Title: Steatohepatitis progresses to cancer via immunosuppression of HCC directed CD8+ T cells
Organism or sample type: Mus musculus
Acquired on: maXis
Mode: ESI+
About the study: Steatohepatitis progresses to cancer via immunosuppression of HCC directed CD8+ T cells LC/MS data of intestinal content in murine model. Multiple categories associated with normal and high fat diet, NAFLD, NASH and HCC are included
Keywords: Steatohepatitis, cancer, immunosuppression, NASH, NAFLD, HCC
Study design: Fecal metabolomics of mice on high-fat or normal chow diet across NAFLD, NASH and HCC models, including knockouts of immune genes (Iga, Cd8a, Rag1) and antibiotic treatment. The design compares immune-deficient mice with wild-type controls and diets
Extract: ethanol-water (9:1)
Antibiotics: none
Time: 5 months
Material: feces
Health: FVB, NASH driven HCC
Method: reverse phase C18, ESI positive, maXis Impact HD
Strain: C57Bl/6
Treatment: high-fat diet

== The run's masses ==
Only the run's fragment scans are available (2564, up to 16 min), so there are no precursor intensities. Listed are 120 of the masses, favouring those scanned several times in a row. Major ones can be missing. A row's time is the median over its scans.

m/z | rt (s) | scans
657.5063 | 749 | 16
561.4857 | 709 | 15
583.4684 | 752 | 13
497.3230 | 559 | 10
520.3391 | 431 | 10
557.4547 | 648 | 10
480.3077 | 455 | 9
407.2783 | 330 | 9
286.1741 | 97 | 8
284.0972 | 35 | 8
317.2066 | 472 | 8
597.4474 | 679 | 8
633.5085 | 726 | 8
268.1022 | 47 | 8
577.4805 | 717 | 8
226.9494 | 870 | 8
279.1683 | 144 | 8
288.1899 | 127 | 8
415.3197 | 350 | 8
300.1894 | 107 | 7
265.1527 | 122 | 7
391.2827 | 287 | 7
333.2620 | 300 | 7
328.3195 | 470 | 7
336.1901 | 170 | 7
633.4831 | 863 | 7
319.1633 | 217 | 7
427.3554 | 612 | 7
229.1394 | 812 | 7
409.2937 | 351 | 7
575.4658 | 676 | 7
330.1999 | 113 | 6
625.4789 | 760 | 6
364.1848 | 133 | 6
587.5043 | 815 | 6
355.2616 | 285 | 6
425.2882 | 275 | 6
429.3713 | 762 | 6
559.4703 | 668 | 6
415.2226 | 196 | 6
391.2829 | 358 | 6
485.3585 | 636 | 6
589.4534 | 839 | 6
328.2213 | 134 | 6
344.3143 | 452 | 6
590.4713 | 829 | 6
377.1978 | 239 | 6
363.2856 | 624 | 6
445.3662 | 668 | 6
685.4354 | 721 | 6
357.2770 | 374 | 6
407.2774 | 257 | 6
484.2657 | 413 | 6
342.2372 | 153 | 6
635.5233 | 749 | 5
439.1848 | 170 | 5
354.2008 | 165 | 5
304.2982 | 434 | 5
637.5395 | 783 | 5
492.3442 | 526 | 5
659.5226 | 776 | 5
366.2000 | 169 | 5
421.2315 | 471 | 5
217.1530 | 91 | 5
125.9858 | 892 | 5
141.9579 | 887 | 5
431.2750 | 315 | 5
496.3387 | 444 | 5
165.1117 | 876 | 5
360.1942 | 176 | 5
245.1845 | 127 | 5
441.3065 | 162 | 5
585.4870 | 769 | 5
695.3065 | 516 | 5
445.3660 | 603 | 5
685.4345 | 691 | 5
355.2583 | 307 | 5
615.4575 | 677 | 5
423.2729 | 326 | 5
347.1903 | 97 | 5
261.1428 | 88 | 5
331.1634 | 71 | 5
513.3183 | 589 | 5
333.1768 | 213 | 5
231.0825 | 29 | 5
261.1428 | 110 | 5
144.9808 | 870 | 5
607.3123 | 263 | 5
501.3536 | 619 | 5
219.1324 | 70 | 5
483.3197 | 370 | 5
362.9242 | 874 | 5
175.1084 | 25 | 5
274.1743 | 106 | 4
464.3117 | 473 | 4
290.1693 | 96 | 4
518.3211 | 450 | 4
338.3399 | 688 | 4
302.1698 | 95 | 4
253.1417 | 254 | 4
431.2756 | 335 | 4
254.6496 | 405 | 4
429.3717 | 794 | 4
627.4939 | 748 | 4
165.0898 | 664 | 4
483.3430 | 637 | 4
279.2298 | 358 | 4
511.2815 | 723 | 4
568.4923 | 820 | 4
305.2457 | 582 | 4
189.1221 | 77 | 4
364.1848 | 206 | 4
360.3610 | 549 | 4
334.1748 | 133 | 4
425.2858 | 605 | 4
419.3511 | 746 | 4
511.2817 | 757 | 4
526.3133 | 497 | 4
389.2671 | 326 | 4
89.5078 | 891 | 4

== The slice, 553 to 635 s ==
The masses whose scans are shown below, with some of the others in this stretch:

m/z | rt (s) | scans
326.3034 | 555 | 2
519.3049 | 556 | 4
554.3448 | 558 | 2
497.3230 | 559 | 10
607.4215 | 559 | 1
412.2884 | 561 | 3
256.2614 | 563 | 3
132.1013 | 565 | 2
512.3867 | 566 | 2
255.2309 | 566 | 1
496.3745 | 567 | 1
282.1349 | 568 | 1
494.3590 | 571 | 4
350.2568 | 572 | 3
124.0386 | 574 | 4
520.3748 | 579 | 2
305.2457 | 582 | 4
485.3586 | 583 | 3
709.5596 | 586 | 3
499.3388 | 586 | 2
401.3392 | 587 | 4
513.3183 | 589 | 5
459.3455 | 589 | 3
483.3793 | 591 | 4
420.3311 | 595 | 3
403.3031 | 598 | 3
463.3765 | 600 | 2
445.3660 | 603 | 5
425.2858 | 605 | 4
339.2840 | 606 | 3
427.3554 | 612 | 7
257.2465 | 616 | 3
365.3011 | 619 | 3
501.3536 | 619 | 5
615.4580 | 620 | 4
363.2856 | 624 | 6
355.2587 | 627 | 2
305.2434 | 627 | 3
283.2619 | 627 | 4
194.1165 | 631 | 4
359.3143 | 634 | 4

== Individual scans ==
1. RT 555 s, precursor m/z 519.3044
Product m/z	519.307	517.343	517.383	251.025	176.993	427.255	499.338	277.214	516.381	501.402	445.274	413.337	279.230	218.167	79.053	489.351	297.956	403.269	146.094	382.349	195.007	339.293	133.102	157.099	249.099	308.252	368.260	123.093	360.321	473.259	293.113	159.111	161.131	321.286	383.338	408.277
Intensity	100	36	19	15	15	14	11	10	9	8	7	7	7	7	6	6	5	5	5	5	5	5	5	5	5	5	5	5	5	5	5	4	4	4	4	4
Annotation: The ion is C24H49NaO8P+. Another ion of the same compound would help confirm this.

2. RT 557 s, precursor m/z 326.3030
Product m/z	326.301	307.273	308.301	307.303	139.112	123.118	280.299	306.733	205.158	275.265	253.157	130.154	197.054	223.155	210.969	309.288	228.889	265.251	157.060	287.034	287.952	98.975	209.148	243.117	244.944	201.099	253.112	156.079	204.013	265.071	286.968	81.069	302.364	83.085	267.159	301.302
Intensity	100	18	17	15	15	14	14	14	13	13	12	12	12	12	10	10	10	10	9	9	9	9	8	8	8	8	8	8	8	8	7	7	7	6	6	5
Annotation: Best ion formula, uncertain: C20H40NO2+.

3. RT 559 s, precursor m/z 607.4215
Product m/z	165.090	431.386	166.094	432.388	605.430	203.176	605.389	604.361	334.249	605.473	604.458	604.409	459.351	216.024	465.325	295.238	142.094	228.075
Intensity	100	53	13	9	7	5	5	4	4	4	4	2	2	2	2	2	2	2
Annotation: Best ion formula, uncertain: C35H59O8+. A better scan would help confirm this.
Peak formulas, by exact mass: 431.386 = C29H51O2+ (C6H8O6 lost); 165.090 = C10H13O2+

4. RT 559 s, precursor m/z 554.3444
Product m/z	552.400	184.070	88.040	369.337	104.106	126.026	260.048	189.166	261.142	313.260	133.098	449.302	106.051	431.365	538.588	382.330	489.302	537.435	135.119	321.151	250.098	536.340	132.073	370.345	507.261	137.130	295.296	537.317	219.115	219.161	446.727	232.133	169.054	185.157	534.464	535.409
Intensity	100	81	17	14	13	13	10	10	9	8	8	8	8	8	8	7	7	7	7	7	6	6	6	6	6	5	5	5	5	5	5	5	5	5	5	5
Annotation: The ion is C26H53NO9P+. A better scan would help confirm this.

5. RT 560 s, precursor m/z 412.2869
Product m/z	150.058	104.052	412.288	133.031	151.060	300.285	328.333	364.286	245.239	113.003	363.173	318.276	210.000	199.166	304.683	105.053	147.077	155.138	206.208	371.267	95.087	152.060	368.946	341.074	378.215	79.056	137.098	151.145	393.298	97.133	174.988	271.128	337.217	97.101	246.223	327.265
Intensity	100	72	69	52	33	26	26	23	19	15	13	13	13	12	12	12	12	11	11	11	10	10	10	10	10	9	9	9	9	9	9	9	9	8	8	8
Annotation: Probably FA 18:2 amide of methionine, C23H41NO3S, as [M+H]+.
Peak formulas, by exact mass: 412.288 = precursor; 337.217 = C20H33O2S+ (C3H9NO lost); 327.265 = C23H35O+; 318.276 = C21H36NO+ (C2H6O2S lost); 246.223 = C14H32NS+ (C9H10O3 lost); 150.058 = C5H12NO2S+; 133.031 = C5H9O2S+; 104.052 = C4H10NS+; 97.101 = C7H13+

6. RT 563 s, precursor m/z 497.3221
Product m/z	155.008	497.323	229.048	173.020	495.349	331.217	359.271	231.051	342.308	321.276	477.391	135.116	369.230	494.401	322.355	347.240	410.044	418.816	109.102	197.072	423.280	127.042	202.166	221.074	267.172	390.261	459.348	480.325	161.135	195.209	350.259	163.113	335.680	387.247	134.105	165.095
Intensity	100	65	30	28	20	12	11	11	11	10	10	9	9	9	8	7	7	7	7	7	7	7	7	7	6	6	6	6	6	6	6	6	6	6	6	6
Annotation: Tentatively the lipid LPG O-18:1 (C24H49O8P, [M+H]+).
Peak formulas, by exact mass: 497.323 = precursor; 387.247 = C17H40O7P+ (C7H10O lost); 359.271 = C20H40O3P+ (C4H10O5 lost); 321.276 = C21H37O2+; 195.209 = C14H27+; 173.020 = C3H10O6P+; 155.008 = C3H8O5P+; 135.116 = C10H15+; 109.102 = C8H13+

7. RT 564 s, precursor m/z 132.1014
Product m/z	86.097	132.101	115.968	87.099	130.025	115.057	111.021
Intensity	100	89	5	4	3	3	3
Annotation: [M+H]+ of C6H13NO2; a weak lead is Leucine, CC(C)CC(N)C(=O)O or something close to it. Likely class: Carboxylic acids and derivatives.
Peak formulas, by exact mass: 132.101 = precursor; 86.097 = C5H12N+ (CH2O2 lost)

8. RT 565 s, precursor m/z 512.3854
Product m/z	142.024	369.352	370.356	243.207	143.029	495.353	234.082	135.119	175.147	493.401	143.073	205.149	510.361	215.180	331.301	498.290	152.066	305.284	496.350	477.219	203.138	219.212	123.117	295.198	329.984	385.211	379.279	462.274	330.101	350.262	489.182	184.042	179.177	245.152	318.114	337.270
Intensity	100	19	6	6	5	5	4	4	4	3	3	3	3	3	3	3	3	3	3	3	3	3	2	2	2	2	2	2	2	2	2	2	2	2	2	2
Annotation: Best ion formula, uncertain: C29H55NO4P+. A better scan would help confirm this. Much of the strong signal is not assigned to this ion.

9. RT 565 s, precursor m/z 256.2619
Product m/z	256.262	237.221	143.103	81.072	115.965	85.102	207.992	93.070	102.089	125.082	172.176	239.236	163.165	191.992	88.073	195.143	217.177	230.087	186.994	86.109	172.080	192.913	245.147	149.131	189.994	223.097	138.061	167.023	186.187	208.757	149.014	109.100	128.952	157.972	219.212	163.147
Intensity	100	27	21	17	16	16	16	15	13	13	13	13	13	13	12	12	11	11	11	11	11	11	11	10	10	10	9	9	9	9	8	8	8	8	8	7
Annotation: Best ion formula, uncertain: C16H34NO+. A better scan would help confirm this. Much of the strong signal is not assigned to this ion.

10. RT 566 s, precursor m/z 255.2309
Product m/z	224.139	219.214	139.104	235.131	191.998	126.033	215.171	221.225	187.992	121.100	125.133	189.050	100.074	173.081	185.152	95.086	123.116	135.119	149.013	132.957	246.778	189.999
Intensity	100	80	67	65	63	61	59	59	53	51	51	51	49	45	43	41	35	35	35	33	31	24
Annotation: The ion is C16H31O2+. A better scan would help confirm this. Much of the strong signal is not assigned to this ion.

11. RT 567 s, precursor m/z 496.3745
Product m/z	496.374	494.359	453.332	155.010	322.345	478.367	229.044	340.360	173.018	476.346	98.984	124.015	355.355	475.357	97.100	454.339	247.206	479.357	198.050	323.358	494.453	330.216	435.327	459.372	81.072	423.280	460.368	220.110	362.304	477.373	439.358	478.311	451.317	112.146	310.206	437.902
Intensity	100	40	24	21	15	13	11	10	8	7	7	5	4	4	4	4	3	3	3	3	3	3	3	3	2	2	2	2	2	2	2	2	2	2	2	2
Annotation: The ion is C25H55NO6P+.
Peak formulas, by exact mass: 496.374 = precursor; 478.367 = C25H53NO5P+ (H2O lost); 453.332 = C23H50O6P+ (C2H5N lost); 451.317 = C23H48O6P+ (C2H7N lost); 362.304 = C23H40NO2+; 355.355 = C23H47O2+ (C2H8NO4P lost); 322.345 = C22H44N+; 247.206 = C17H27O+; 198.050 = C5H13NO5P+; 155.010 = C3H8O5P+; 124.015 = C2H7NO3P+; 98.984 = H4O4P+; 97.100 = C7H13+

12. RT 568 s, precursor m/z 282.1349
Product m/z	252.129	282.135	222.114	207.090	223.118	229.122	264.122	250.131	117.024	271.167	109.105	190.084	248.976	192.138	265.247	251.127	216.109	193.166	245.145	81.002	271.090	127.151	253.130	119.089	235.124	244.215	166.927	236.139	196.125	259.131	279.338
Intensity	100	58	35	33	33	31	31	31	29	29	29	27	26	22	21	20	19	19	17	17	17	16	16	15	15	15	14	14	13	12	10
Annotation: Losses from the precursor: H2O to 264.122, C2H4O2 to 222.114. No formula scored well. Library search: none.

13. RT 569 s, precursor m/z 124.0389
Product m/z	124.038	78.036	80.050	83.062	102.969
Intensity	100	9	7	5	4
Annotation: The ion is C6H6NO2+. A better scan would help confirm this.

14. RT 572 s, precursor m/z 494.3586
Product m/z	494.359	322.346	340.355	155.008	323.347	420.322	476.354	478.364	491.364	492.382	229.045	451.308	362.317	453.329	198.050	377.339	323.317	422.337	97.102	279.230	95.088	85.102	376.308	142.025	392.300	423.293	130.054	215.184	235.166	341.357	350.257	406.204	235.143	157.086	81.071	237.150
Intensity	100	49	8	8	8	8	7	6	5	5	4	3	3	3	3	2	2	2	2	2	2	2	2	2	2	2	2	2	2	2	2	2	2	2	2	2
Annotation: Ion C25H53NO6P+, likely [M+H]+ of C25H52NO6P; structure open. Likely class: Glycerophospholipids.
Peak formulas, by exact mass: 494.359 = precursor; 453.329 = C23H50O6P+ (C2H3N lost); 422.337 = C22H49NO4P+ (C3H4O2 lost); 420.322 = C22H47NO4P+ (C3H6O2 lost); 340.355 = C22H46NO+ (C3H7O5P lost); 322.346 = C22H44N+ (C3H9O6P lost); 97.102 = C7H13+

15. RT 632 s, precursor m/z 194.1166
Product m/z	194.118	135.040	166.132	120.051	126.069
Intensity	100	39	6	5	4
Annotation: Best ion formula, uncertain: C11H16NO2+.

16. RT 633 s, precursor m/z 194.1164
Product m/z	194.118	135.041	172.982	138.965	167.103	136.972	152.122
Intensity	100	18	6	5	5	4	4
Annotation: Best ion formula, uncertain: C11H16NO2+.

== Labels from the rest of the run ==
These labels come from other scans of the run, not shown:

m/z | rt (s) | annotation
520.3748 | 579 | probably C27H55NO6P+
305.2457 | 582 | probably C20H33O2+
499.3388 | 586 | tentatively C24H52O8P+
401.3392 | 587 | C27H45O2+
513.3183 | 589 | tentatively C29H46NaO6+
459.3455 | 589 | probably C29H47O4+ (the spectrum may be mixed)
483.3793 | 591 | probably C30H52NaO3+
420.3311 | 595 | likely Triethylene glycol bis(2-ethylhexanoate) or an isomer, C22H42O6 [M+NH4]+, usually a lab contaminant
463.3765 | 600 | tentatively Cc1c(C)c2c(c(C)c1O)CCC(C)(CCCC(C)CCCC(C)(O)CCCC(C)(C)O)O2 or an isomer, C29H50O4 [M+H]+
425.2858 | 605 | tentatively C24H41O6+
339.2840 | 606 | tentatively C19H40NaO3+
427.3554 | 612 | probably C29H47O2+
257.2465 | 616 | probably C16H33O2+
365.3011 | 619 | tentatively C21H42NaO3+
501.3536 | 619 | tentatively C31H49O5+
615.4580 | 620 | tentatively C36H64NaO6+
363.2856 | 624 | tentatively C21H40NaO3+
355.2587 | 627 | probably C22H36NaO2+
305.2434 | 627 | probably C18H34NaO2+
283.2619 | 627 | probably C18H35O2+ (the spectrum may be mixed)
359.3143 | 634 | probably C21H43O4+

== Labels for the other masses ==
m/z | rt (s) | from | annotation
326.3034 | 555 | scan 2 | tentatively C20H40NO2+
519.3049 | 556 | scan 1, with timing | probably [M+Na]+ of the molecule that gives 497.3230 (tentatively LPG O-18:1)
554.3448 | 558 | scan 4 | probably C26H53NO9P+
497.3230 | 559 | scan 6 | tentatively LPG O-18:1, C24H49O8P [M+H]+
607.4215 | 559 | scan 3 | tentatively C35H59O8+
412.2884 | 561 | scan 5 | likely FA 18:2 amide of methionine, C23H41NO3S [M+H]+
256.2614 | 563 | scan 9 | tentatively C16H34NO+ (the spectrum may be mixed)
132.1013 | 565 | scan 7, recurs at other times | tentatively Leucine or an isomer, C6H13NO2 [M+H]+ (perhaps background, or a peak's tail)
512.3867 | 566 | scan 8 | tentatively C29H55NO4P+ (the spectrum may be mixed)
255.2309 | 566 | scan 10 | probably C16H31O2+ (the spectrum may be mixed)
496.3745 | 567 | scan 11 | C25H55NO6P+
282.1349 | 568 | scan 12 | unassigned
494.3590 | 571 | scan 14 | probably C25H52NO6P [M+H]+
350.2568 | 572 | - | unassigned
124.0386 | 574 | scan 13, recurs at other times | probably C6H6NO2+ (perhaps background, or a peak's tail)
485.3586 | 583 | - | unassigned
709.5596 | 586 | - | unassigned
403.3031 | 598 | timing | probably [M+H]+ of the molecule that gives 420.3311 (likely Triethylene glycol bis(2-ethylhexanoate) or an isomer), usually a lab contaminant
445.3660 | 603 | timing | probably [M+H-H2O]+ of the molecule that gives 463.3765 (C29H50O4)
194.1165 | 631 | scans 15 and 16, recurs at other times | tentatively C11H16NO2+ (perhaps background, or a peak's tail)

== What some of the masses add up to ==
- At 559 s, 2 masses probably come from one molecule, tentatively LPG O-18:1 (C24H49O8P): 497.3230 [M+H]+ and 519.3049 [M+Na]+.
- At 595 s, 2 masses probably come from one molecule, likely Triethylene glycol bis(2-ethylhexanoate) or an isomer (C22H42O6), usually a lab contaminant: 420.3311 [M+NH4]+ and 403.3031 [M+H]+.
- At 600 s, 2 masses probably come from one molecule, tentatively Cc1c(C)c2c(c(C)c1O)CCC(C)(CCCC(C)CCCC(C)(O)CCCC(C)(C)O)O2 or an isomer (C29H50O4): 463.3765 [M+H]+ and 445.3660 [M+H-H2O]+.